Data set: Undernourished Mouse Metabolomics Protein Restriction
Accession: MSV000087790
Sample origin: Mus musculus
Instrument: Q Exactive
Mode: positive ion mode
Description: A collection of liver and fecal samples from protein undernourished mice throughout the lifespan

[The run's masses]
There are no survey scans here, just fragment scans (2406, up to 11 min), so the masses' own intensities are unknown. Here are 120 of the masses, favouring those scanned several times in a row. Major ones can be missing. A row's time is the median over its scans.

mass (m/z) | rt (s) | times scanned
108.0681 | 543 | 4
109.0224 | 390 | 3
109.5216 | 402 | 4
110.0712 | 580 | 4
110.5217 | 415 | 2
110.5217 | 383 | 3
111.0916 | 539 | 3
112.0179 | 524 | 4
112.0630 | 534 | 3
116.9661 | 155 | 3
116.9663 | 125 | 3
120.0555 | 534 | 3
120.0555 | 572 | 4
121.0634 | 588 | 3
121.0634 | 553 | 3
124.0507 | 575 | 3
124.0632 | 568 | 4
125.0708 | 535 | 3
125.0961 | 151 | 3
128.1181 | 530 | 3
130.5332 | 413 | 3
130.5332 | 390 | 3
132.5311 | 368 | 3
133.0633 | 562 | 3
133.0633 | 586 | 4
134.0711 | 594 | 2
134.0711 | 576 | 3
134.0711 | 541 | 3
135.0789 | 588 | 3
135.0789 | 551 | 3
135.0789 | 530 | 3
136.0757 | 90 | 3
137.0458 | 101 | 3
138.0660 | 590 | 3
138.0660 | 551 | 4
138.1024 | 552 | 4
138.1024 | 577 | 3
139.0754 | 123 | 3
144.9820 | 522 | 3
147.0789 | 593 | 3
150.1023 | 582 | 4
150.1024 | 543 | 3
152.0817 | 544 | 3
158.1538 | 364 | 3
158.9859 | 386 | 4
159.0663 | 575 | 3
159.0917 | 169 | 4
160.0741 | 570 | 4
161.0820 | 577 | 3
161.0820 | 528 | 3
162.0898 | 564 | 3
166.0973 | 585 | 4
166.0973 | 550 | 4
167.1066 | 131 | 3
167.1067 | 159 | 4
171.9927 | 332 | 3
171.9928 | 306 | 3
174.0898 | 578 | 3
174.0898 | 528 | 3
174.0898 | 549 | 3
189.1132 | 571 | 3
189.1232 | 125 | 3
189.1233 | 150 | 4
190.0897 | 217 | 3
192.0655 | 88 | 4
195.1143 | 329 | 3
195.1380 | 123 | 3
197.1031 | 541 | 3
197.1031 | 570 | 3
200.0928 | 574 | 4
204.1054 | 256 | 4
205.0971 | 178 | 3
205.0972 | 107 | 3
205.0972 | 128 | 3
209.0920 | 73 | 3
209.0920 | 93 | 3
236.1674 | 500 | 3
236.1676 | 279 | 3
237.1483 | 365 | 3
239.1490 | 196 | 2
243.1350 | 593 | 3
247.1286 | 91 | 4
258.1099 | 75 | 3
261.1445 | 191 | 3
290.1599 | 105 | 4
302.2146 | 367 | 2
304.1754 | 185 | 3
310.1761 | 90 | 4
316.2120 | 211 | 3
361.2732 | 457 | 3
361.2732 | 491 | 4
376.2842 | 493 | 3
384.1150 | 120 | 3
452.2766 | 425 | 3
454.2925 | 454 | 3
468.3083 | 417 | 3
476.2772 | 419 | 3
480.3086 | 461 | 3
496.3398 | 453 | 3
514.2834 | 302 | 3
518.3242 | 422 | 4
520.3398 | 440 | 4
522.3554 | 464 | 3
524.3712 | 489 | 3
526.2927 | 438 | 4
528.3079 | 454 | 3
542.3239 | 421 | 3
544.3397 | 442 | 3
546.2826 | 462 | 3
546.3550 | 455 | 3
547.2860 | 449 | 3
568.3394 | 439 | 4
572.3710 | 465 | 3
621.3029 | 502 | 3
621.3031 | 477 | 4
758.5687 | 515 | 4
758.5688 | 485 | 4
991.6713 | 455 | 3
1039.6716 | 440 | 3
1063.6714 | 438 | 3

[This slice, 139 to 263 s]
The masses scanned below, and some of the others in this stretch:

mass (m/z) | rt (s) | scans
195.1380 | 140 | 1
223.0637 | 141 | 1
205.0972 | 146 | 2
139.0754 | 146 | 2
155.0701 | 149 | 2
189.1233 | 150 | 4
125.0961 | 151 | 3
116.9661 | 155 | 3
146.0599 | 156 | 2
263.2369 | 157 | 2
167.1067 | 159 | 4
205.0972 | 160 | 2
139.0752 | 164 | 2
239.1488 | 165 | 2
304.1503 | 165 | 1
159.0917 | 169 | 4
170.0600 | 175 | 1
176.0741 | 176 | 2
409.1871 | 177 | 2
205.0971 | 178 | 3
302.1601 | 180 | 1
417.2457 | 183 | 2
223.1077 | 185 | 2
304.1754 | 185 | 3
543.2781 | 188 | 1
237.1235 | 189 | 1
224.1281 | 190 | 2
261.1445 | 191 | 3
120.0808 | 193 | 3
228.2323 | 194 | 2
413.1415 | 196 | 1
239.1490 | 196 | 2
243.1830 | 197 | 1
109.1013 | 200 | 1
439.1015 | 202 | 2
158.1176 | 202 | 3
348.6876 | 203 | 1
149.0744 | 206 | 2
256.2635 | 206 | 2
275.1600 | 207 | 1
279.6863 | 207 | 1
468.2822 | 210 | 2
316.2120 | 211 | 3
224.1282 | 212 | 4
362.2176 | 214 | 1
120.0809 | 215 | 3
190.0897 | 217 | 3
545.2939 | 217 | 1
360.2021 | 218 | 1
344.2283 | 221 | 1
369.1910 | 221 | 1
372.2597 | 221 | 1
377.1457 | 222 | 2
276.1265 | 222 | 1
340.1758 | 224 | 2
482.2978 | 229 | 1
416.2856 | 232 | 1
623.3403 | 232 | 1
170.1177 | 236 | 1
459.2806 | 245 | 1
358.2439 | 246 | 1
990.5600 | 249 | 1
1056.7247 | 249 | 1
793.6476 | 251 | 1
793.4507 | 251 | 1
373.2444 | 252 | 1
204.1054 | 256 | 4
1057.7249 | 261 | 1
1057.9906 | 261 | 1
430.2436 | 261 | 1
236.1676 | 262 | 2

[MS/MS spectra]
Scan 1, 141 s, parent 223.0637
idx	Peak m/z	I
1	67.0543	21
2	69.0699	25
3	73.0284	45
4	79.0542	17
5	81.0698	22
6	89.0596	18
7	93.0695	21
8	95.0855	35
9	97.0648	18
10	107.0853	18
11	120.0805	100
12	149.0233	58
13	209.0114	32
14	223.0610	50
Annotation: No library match. No confident formula. Fragments with one fitting formula: 120.0805 C8H10N+, 107.0853 C8H11+, 97.0648 C6H9O+, 95.0855 C7H11+, 93.0695 C7H9+, 89.0596 C4H9O2+, 81.0698 C6H9+, 79.0542 C6H7+, 73.0284 C3H5O2+, 69.0699 C5H9+, 67.0543 C5H7+. Often a marker: 120.0805 (phenylalanine immonium), 89.0596 (polyethylene glycol unit); isomers are possible.

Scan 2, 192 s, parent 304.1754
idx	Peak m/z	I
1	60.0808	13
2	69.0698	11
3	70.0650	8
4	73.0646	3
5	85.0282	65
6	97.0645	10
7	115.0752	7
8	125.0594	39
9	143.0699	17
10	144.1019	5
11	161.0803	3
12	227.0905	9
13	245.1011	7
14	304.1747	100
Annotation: Level 3: CAR 7:1;O2 | C14H25NO6 | [M+H]+. The places of the oxygens and of any double bond are not determined.
Assigned peaks: 304.1747 C14H26NO6+ (precursor); 245.1011 C11H17O6+ (loss of C3H9N); 227.0905 C11H15O5+; 161.0803 C7H13O4+; 144.1019 C7H14NO2+; 143.0699 C7H11O3+; 125.0594 C7H9O2+; 115.0752 C6H11O2+; 97.0645 C6H9O+; 85.0282 C4H5O2+; 73.0646 C4H9O+; 70.0650 C4H8N+; 69.0698 C5H9+; 60.0808 C3H10N+

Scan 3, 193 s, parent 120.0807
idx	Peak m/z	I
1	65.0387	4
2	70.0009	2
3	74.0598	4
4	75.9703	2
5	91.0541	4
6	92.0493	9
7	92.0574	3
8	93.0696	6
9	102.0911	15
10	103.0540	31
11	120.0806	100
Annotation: Composition C8H10N+; not identified further.
Assigned peaks: 120.0806 C8H10N+ (precursor); 103.0540 C8H7+ (loss of NH3); 93.0696 C7H9+ (loss of HCN); 92.0493 C6H6N+ (loss of C2H4); 91.0541 C7H7+ (loss of CH3N); 65.0387 C5H5+ (loss of C3H5N)

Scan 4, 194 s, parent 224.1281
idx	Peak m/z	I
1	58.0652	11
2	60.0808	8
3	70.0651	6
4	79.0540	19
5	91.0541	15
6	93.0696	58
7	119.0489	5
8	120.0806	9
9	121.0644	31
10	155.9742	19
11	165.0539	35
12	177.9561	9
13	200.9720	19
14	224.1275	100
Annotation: Composition C12H18NO3+; not identified further.
Assigned peaks: 224.1275 C12H18NO3+ (precursor); 165.0539 C9H9O3+ (loss of C3H9N); 121.0644 C8H9O+; 120.0806 C8H10N+; 119.0489 C8H7O+; 93.0696 C7H9+; 91.0541 C7H7+; 79.0540 C6H7+; 70.0651 C4H8N+; 60.0808 C3H10N+; 58.0652 C3H8N+

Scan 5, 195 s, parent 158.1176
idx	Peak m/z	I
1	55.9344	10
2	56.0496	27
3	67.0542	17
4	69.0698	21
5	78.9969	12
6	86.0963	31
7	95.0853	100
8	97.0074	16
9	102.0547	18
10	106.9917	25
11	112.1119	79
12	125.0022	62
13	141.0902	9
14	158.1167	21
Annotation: Composition C8H16NO2+; not identified further.
Chance of each structure for C8H15NO2 [M+H]+: 13% 2-aminooct-4-enoic acid, CCCC=CCC(N)C(=O)O; 3% 2-amino-6-methylhept-5-enoic acid, CC(C)=CCCC(N)C(=O)O; 84% none of these
Assigned peaks: 158.1167 C8H16NO2+ (precursor); 141.0902 C8H13O2+ (loss of NH3); 112.1119 C7H14N+ (loss of CH2O2); 102.0547 C4H8NO2+ (loss of C4H8); 95.0853 C7H11+ (loss of CH5NO2); 86.0963 C5H12N+ (loss of C3H4O2); 69.0698 C5H9+ (loss of C3H7NO2); 67.0542 C5H7+ (loss of C3H9NO2); 56.0496 C3H6N+

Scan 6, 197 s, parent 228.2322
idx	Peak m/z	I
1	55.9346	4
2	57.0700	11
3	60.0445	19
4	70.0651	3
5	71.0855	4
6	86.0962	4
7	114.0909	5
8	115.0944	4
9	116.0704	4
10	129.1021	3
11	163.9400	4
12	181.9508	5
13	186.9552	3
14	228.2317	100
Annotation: Likely formula C14H29NO ([M+H]+, ion C14H30NO+).
Chance of each structure for C14H29NO [M+H]+: 41% N-dodecylacetamide, CCCCCCCCCCCCNC(C)=O; 59% none of these
Assigned peaks: 228.2317 C14H30NO+ (precursor); 114.0909 C6H12NO+; 86.0962 C5H12N+; 71.0855 C5H11+; 70.0651 C4H8N+; 60.0445 C2H6NO+; 57.0700 C4H9+

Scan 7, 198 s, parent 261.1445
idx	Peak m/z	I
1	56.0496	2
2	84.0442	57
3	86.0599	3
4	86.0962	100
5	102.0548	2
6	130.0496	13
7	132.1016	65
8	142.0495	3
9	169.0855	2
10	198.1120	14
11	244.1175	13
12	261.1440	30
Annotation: Neutral formula C11H20N2O5 ([M+H]+); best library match gamma-Glutamylleucine, SMILES CC(C)CC(N=C(O)CCC(N)C(=O)O)C(=O)O. Isomers are not excluded.
Assigned peaks: 261.1440 C11H21N2O5+ (precursor); 244.1175 C11H18NO5+ (loss of NH3); 198.1120 C10H16NO3+ (loss of CH5NO2); 169.0855 C9H13O3+ (loss of C2H8N2O2); 142.0495 C6H8NO3+; 132.1016 C6H14NO2+; 130.0496 C5H8NO3+; 102.0548 C4H8NO2+; 86.0962 C5H12N+; 86.0599 C4H8NO+; 84.0442 C4H6NO+; 56.0496 C3H6N+

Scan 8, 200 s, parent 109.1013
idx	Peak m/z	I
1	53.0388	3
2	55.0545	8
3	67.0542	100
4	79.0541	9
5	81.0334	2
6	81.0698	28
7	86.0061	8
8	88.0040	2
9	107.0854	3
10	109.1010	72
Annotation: Composition C8H13+; not identified further.
Assigned peaks: 109.1010 C8H13+ (precursor); 81.0698 C6H9+ (loss of C2H4); 79.0541 C6H7+ (loss of C2H6); 67.0542 C5H7+ (loss of C3H6); 55.0545 C4H7+ (loss of C4H6)

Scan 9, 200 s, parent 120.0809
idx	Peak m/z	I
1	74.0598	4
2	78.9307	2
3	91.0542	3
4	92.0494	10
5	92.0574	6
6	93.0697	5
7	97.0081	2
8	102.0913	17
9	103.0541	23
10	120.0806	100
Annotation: Composition C8H10N+; not identified further.
Assigned peaks: 120.0806 C8H10N+ (precursor); 103.0541 C8H7+ (loss of NH3); 93.0697 C7H9+ (loss of HCN); 92.0494 C6H6N+ (loss of C2H4); 91.0542 C7H7+ (loss of CH3N)

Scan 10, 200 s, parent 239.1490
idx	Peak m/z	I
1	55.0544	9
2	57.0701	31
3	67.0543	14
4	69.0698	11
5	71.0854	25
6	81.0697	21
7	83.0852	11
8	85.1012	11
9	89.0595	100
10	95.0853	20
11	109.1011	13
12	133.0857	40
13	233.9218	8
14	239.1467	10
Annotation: Composition C10H23O6+; not identified further.
Assigned peaks: 239.1467 C10H23O6+ (precursor); 133.0857 C6H13O3+; 109.1011 C8H13+; 95.0853 C7H11+; 89.0595 C4H9O2+; 85.1012 C6H13+; 83.0852 C6H11+; 81.0697 C6H9+; 71.0854 C5H11+; 69.0698 C5H9+; 67.0543 C5H7+; 57.0701 C4H9+; 55.0544 C4H7+

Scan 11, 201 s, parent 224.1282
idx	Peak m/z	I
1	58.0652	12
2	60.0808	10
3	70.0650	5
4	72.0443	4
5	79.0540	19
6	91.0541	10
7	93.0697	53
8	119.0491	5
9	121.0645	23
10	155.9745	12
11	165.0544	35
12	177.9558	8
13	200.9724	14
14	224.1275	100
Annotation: Composition C12H18NO3+; not identified further.
Chance of each structure for C12H18NO3 [M]+: 10% tyrosine betaine, C[N+](C)(C)C(Cc1ccc(O)cc1)C(=O)O; 5% C[N+](C)(C)CC(OC(=O)O)c1ccccc1 (in silico); 85% none of these
Assigned peaks: 224.1275 C12H18NO3+ (precursor); 165.0544 C9H9O3+ (loss of C3H9N); 121.0645 C8H9O+; 119.0491 C8H7O+; 93.0697 C7H9+; 91.0541 C7H7+; 79.0540 C6H7+; 72.0443 C3H6NO+; 70.0650 C4H8N+; 60.0808 C3H10N+; 58.0652 C3H8N+

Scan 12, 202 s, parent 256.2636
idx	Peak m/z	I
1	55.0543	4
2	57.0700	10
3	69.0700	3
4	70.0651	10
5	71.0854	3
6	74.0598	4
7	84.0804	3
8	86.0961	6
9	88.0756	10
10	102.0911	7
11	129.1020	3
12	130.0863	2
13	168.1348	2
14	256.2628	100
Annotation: Likely formula C16H33NO ([M+H]+, ion C16H34NO+).
Assigned peaks: 256.2628 C16H34NO+ (precursor); 102.0911 C5H12NO+; 88.0756 C4H10NO+; 86.0961 C5H12N+; 84.0804 C5H10N+; 74.0598 C3H8NO+; 71.0854 C5H11+; 70.0651 C4H8N+; 69.0700 C5H9+; 57.0700 C4H9+; 55.0543 C4H7+

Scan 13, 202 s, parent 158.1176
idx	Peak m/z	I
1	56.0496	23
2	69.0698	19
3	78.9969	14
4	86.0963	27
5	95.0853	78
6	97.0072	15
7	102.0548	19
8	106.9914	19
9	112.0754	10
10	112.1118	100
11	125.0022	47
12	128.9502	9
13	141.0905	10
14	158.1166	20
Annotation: Composition C8H16NO2+; not identified further.
Chance of each structure for C8H15NO2 [M+H]+: 13% 2-aminooct-4-enoic acid, CCCC=CCC(N)C(=O)O; 3% 2-amino-6-methylhept-5-enoic acid, CC(C)=CCCC(N)C(=O)O; 84% none of these
Assigned peaks: 158.1166 C8H16NO2+ (precursor); 141.0905 C8H13O2+ (loss of NH3); 112.1118 C7H14N+ (loss of CH2O2); 112.0754 C6H10NO+ (loss of C2H6O); 102.0548 C4H8NO2+ (loss of C4H8); 95.0853 C7H11+ (loss of CH5NO2); 86.0963 C5H12N+ (loss of C3H4O2); 69.0698 C5H9+ (loss of C3H7NO2); 56.0496 C3H6N+

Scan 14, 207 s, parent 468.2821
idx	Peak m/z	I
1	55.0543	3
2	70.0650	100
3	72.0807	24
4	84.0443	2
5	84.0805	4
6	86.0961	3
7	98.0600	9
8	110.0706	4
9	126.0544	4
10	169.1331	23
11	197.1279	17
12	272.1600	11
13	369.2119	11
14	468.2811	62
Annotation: Likely formula C22H37N5O6 ([M+H]+, ion C22H38N5O6+).
Chance of each structure for C22H37N5O6 [M+H]+: 20% CC(C)C(N)C(=O)N1CCCC1C(=O)N1CCCC1C(=O)NC(C(=O)NCC(=O)O)C(C)C (in silico); 80% none of these
Assigned peaks: 468.2811 C22H38N5O6+ (precursor); 369.2119 C17H29N4O5+ (loss of C5H9NO); 272.1600 C12H22N3O4+; 197.1279 C10H17N2O2+; 169.1331 C9H17N2O+; 126.0544 C6H8NO2+; 110.0706 C5H8N3+; 98.0600 C5H8NO+; 72.0807 C4H10N+; 70.0650 C4H8N+

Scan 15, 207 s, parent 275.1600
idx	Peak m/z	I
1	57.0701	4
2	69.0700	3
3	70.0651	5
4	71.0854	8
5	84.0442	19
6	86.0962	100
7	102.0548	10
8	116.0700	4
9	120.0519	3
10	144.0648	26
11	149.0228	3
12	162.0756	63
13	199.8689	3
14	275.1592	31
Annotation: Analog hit: Leu-Glu | CC(C)CC(N)C(=O)NC(CCC(=O)O)C(=O)O | [M+H]+ | delta +14.0157 | +CH2. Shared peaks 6, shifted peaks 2. Ion C12H23N2O5+, neutral C12H22N2O5. Most simply one more CH2 (methylated form or homolog), position undetermined. The scaffold is a hypothesis.
Assigned peaks: 275.1592 C12H23N2O5+ (precursor); 162.0756 C6H12NO4+; 144.0648 C6H10NO3+; 116.0700 C5H10NO2+; 102.0548 C4H8NO2+; 86.0962 C5H12N+; 84.0442 C4H6NO+; 71.0854 C5H11+; 70.0651 C4H8N+; 69.0700 C5H9+; 57.0701 C4H9+

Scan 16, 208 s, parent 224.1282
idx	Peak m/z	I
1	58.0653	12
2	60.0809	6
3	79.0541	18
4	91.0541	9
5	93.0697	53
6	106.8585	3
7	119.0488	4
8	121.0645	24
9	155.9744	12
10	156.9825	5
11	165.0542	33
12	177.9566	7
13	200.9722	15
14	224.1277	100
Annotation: Composition C12H18NO3+; not identified further.
Chance of each structure for C12H18NO3 [M]+: 10% tyrosine betaine, C[N+](C)(C)C(Cc1ccc(O)cc1)C(=O)O; 5% C[N+](C)(C)CC(OC(=O)O)c1ccccc1 (in silico); 85% none of these
Assigned peaks: 224.1277 C12H18NO3+ (precursor); 165.0542 C9H9O3+ (loss of C3H9N); 121.0645 C8H9O+; 119.0488 C8H7O+; 93.0697 C7H9+; 91.0541 C7H7+; 79.0541 C6H7+; 60.0809 C3H10N+; 58.0653 C3H8N+

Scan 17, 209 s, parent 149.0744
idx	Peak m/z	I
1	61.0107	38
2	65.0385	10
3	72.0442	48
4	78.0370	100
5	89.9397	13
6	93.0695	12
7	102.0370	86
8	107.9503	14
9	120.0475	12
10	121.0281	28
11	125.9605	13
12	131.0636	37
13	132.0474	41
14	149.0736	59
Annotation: Composition C5H13N2OS+; not identified further. Class: Carboxylic acids and derivatives.
Assigned peaks: 149.0736 C5H13N2OS+ (precursor); 132.0474 C5H10NOS+ (loss of NH3); 131.0636 C5H11N2S+ (loss of H2O); 120.0475 C4H10NOS+ (loss of CH3N); 102.0370 C4H8NS+ (loss of CH5NO); 78.0370 C2H8NS+ (loss of C3H5NO); 72.0442 C3H6NO+ (loss of C2H7NS); 65.0385 C5H5+; 61.0107 C2H5S+ (loss of C3H8N2O)

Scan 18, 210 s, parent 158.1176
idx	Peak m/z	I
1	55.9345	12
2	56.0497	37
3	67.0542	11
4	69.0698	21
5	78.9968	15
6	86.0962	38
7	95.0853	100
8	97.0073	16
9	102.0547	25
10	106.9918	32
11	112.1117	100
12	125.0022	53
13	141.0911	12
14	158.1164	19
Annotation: Composition C8H16NO2+; not identified further.
Chance of each structure for C8H15NO2 [M+H]+: 13% 2-aminooct-4-enoic acid, CCCC=CCC(N)C(=O)O; 3% 2-amino-6-methylhept-5-enoic acid, CC(C)=CCCC(N)C(=O)O; 84% none of these
Assigned peaks: 158.1164 C8H16NO2+ (precursor); 141.0911 C8H13O2+ (loss of NH3); 112.1117 C7H14N+ (loss of CH2O2); 102.0547 C4H8NO2+ (loss of C4H8); 95.0853 C7H11+ (loss of CH5NO2); 86.0962 C5H12N+ (loss of C3H4O2); 69.0698 C5H9+ (loss of C3H7NO2); 67.0542 C5H7+ (loss of C3H9NO2); 56.0497 C3H6N+

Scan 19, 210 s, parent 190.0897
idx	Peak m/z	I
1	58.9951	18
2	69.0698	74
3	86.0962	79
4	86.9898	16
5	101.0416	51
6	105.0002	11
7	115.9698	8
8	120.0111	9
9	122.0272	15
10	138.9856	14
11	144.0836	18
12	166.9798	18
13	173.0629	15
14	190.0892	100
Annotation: Likely formula C8H15NO2S ([M+H]+, ion C8H16NO2S+). Class: Carboxylic acids and derivatives.
Chance of each structure for C8H15NO2S [M+H]+: 8% 2-butan-2-yl-1,3-thiazolidine-4-carboxylic acid, CCC(C)C1NC(C(=O)O)CS1; 4% 2-butyl-1,3-thiazolidine-4-carboxylic acid, CCCCC1NC(C(=O)O)CS1; 3% 2-(tert-butyl)-1,3-thiazolane-4-carboxylic acid, CC(C)(C)C1NC(C(=O)O)CS1; 85% none of these
Assigned peaks: 190.0892 C8H16NO2S+ (precursor); 173.0629 C8H13O2S+ (loss of NH3); 144.0836 C7H14NS+ (loss of CH2O2); 122.0272 C3H8NO2S+ (loss of C5H8); 120.0111 C3H6NO2S+ (loss of C5H10); 105.0002 C3H5O2S+ (loss of C5H11N); 101.0416 C5H9S+ (loss of C3H7NO2); 86.9898 C3H3OS+; 86.0962 C5H12N+; 69.0698 C5H9+; 58.9951 C2H3S+

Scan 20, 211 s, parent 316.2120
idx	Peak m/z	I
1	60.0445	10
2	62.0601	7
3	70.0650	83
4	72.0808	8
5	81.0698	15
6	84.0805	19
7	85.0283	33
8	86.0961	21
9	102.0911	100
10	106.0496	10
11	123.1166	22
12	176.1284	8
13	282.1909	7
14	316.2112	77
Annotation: Likely formula C16H29NO5 ([M+H]+, ion C16H30NO5+). Class: Fatty Acyls.
Chance of each structure for C16H29NO5 [M+H]+: 10% COC(=O)CCC(=O)OCCN1C(C)(C)CC(O)CC1(C)C; 4% CC1(C)CC(OC(=O)CCCC(=O)O)CC(C)(C)N1CCO (in silico); 4% COC(=O)CCC(=O)OC1CC(C)(C)N(CCO)C(C)(C)C1 (in silico); 82% none of these
Assigned peaks: 316.2112 C16H30NO5+ (precursor); 176.1284 C8H18NO3+; 123.1166 C9H15+; 106.0496 C3H8NO3+; 102.0911 C5H12NO+; 86.0961 C5H12N+; 85.0283 C4H5O2+; 84.0805 C5H10N+; 81.0698 C6H9+; 72.0808 C4H10N+; 70.0650 C4H8N+; 62.0601 C2H8NO+; 60.0445 C2H6NO+

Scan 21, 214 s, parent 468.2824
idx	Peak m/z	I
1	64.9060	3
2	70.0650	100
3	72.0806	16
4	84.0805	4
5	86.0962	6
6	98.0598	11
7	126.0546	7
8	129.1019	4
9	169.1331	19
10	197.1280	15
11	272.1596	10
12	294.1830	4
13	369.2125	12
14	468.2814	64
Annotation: Likely formula C22H37N5O6 ([M+H]+, ion C22H38N5O6+). Class: Polypeptides.
Chance of each structure for C22H37N5O6 [M+H]+: 20% CC(C)C(N)C(=O)N1CCCC1C(=O)N1CCCC1C(=O)NC(C(=O)NCC(=O)O)C(C)C (in silico); 80% none of these
Assigned peaks: 468.2814 C22H38N5O6+ (precursor); 369.2125 C17H29N4O5+ (loss of C5H9NO); 272.1596 C12H22N3O4+; 197.1280 C10H17N2O2+; 169.1331 C9H17N2O+; 126.0546 C6H8NO2+; 98.0598 C5H8NO+; 86.0962 C5H12N+; 72.0806 C4H10N+; 70.0650 C4H8N+

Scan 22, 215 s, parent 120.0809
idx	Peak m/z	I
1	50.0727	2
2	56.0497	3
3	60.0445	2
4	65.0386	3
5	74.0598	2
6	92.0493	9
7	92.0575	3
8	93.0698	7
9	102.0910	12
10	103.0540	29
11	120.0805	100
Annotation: Composition C8H10N+; not identified further. Possibly formed in the source.
Assigned peaks: 120.0805 C8H10N+ (precursor); 103.0540 C8H7+ (loss of NH3); 93.0698 C7H9+ (loss of HCN); 92.0493 C6H6N+ (loss of C2H4); 65.0386 C5H5+ (loss of C3H5N); 56.0497 C3H6N+ (loss of C5H4)

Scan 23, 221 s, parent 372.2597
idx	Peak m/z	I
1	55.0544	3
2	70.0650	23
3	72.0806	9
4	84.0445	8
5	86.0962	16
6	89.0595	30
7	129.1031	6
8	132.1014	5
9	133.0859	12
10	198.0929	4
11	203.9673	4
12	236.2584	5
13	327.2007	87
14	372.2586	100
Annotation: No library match. No confident formula. Losses from the precursor: C2H7N to 327.2007. Fragments with one fitting formula: 133.0859 C6H13O3+, 132.1014 C6H14NO2+, 89.0595 C4H9O2+, 86.0962 C5H12N+, 84.0445 C4H6NO+, 72.0806 C4H10N+, 70.0650 C4H8N+. Often a marker: 89.0595 (polyethylene glycol unit), 86.0962 (leucine or isoleucine immonium), 70.0650 (proline immonium); isomers are possible.

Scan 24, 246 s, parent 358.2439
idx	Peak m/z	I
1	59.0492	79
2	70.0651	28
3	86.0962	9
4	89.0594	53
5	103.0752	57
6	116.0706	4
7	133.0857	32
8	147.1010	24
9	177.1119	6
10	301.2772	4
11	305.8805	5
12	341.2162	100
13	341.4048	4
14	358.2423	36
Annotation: Composition C15H36NO8+; not identified further. Class: Organooxygen compounds.
Assigned peaks: 358.2423 C15H36NO8+ (precursor); 341.2162 C15H33O8+ (loss of NH3); 177.1119 C8H17O4+; 147.1010 C7H15O3+; 133.0857 C6H13O3+; 103.0752 C5H11O2+; 89.0594 C4H9O2+; 59.0492 C3H7O+

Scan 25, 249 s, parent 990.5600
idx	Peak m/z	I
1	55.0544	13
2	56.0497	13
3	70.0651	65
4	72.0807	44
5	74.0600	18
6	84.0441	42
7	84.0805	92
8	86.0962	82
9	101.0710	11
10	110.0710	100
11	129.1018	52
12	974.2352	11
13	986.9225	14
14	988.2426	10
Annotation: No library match. No confident formula. Fragments with one fitting formula: 129.1018 C6H13N2O+, 110.0710 C5H8N3+, 101.0710 C4H9N2O+, 86.0962 C5H12N+, 84.0805 C5H10N+, 84.0441 C4H6NO+, 74.0600 C3H8NO+, 72.0807 C4H10N+, 70.0651 C4H8N+, 56.0497 C3H6N+, 55.0544 C4H7+. Often a marker: 110.0710 (histidine immonium), 86.0962 (leucine or isoleucine immonium), 84.0805 (lysine or pipecolate immonium); isomers are possible.

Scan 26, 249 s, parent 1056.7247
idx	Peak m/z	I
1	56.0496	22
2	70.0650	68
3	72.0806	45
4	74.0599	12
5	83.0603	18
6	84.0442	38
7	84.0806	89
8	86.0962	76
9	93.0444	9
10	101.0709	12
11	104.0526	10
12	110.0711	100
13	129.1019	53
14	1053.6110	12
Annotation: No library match. No confident formula. Fragments with one fitting formula: 129.1019 C6H13N2O+, 110.0711 C5H8N3+, 101.0709 C4H9N2O+, 93.0444 C5H5N2+, 86.0962 C5H12N+, 84.0806 C5H10N+, 84.0442 C4H6NO+, 83.0603 C4H7N2+, 74.0599 C3H8NO+, 72.0806 C4H10N+, 70.0650 C4H8N+, 56.0496 C3H6N+. Often a marker: 110.0711 (histidine immonium), 86.0962 (leucine or isoleucine immonium), 84.0806 (lysine or pipecolate immonium); isomers are possible.

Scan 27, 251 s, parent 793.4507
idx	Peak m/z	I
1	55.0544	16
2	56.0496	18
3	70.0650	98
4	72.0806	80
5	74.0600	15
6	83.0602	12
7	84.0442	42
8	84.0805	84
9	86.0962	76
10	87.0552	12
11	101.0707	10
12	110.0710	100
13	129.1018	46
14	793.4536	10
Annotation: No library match. No confident formula. Fragments with one fitting formula: 129.1018 C6H13N2O+, 110.0710 C5H8N3+, 101.0707 C4H9N2O+, 87.0552 C3H7N2O+, 86.0962 C5H12N+, 84.0805 C5H10N+, 84.0442 C4H6NO+, 83.0602 C4H7N2+, 74.0600 C3H8NO+, 72.0806 C4H10N+, 70.0650 C4H8N+, 56.0496 C3H6N+, 55.0544 C4H7+. Often a marker: 110.0710 (histidine immonium), 86.0962 (leucine or isoleucine immonium), 84.0805 (lysine or pipecolate immonium); isomers are possible.

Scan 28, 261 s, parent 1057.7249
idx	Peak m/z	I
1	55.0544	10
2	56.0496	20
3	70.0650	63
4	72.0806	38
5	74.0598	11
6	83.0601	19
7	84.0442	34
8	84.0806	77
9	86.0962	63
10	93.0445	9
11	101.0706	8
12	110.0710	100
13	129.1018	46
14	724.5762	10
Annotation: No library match. No confident formula. Fragments with one fitting formula: 129.1018 C6H13N2O+, 110.0710 C5H8N3+, 101.0706 C4H9N2O+, 93.0445 C5H5N2+, 86.0962 C5H12N+, 84.0806 C5H10N+, 84.0442 C4H6NO+, 83.0601 C4H7N2+, 74.0598 C3H8NO+, 72.0806 C4H10N+, 70.0650 C4H8N+, 56.0496 C3H6N+, 55.0544 C4H7+. Often a marker: 110.0710 (histidine immonium), 86.0962 (leucine or isoleucine immonium), 84.0806 (lysine or pipecolate immonium); isomers are possible.

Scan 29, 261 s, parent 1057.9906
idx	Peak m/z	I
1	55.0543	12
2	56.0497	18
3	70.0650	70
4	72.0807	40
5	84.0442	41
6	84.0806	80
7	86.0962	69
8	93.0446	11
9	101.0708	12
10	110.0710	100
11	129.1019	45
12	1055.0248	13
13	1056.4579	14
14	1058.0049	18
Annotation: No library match. No confident formula. Fragments with one fitting formula: 129.1019 C6H13N2O+, 110.0710 C5H8N3+, 101.0708 C4H9N2O+, 93.0446 C5H5N2+, 86.0962 C5H12N+, 84.0806 C5H10N+, 84.0442 C4H6NO+, 72.0807 C4H10N+, 70.0650 C4H8N+, 56.0497 C3H6N+, 55.0543 C4H7+. Often a marker: 110.0710 (histidine immonium), 86.0962 (leucine or isoleucine immonium), 84.0806 (lysine or pipecolate immonium); isomers are possible.

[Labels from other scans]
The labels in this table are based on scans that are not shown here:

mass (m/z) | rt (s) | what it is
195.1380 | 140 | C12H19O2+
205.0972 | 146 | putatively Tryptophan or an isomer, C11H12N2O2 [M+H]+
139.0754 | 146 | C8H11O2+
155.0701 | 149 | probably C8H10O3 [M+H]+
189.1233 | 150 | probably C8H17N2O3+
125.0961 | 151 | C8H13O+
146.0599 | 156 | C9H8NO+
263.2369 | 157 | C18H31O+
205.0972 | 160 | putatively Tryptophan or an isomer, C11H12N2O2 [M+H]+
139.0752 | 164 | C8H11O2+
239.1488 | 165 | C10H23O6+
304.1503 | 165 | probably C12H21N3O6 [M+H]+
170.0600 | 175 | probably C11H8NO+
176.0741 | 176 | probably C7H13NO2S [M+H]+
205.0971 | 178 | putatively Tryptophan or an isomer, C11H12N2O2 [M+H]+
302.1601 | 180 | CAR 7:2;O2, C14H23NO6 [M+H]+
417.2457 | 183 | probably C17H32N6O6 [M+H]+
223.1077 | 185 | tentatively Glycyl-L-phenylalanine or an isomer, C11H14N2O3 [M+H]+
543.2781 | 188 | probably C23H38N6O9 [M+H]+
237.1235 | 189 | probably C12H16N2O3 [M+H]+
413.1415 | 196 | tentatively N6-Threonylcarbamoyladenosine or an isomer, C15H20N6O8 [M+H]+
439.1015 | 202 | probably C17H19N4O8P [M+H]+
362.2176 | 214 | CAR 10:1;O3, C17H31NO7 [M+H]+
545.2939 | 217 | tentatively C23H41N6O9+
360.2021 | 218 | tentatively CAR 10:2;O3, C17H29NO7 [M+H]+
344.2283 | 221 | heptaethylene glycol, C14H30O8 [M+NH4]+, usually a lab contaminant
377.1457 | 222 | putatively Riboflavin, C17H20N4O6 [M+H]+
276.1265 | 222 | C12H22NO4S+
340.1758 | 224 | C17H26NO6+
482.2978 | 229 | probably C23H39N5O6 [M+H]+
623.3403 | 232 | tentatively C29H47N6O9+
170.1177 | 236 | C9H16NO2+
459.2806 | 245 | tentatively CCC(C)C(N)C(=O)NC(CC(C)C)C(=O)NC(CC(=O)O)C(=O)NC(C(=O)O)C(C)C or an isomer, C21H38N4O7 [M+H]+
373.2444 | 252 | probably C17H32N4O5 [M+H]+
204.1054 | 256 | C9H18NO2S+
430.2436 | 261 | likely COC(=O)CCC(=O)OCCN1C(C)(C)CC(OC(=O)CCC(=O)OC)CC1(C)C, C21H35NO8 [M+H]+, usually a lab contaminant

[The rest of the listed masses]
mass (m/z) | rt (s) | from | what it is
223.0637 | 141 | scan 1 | unassigned
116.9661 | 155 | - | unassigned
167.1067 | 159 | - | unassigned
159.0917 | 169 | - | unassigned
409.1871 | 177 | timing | probably [2M+H]+ of the molecule that gives 205.0971 (putatively Tryptophan or an isomer)
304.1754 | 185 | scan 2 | CAR 7:1;O2, C14H25NO6 [M+H]+
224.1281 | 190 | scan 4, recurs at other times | C12H18NO3+ (perhaps background, or a peak's tail)
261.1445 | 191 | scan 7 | putatively gamma-Glutamylleucine or an isomer, C11H20N2O5 [M+H]+
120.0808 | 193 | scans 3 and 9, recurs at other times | C8H10N+ (perhaps background, or a peak's tail)
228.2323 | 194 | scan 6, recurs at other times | probably C14H29NO [M+H]+ (perhaps background, or a peak's tail)
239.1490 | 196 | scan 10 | C10H23O6+
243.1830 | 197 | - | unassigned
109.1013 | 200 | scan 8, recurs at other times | C8H13+ (perhaps background, or a peak's tail)
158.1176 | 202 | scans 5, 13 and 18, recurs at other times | C8H16NO2+ (perhaps background, or a peak's tail)
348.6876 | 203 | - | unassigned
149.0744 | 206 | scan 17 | C5H13N2OS+
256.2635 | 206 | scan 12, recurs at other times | probably C16H33NO [M+H]+ (perhaps background, or a peak's tail)
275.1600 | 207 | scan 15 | probably C12H22N2O5 [M+H]+
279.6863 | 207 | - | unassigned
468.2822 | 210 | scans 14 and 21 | probably C22H37N5O6 [M+H]+
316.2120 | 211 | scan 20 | probably C16H29NO5 [M+H]+
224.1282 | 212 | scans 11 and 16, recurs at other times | C12H18NO3+ (perhaps background, or a peak's tail)
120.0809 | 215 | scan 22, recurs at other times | C8H10N+ (perhaps background, or a peak's tail)
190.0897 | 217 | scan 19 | probably C8H15NO2S [M+H]+
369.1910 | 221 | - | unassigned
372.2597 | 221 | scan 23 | unassigned
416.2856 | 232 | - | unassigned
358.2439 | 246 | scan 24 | C15H36NO8+, in a PEG-type series, so probably a contaminant
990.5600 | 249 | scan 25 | unassigned
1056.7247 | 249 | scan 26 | unassigned
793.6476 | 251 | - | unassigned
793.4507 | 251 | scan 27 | unassigned
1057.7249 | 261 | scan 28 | unassigned
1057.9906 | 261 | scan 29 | unassigned
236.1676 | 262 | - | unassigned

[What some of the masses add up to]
- At 178 s, 2 masses probably come from one molecule, putatively Tryptophan or an isomer (C11H12N2O2): 205.0971 [M+H]+ and 409.1871 [2M+H]+.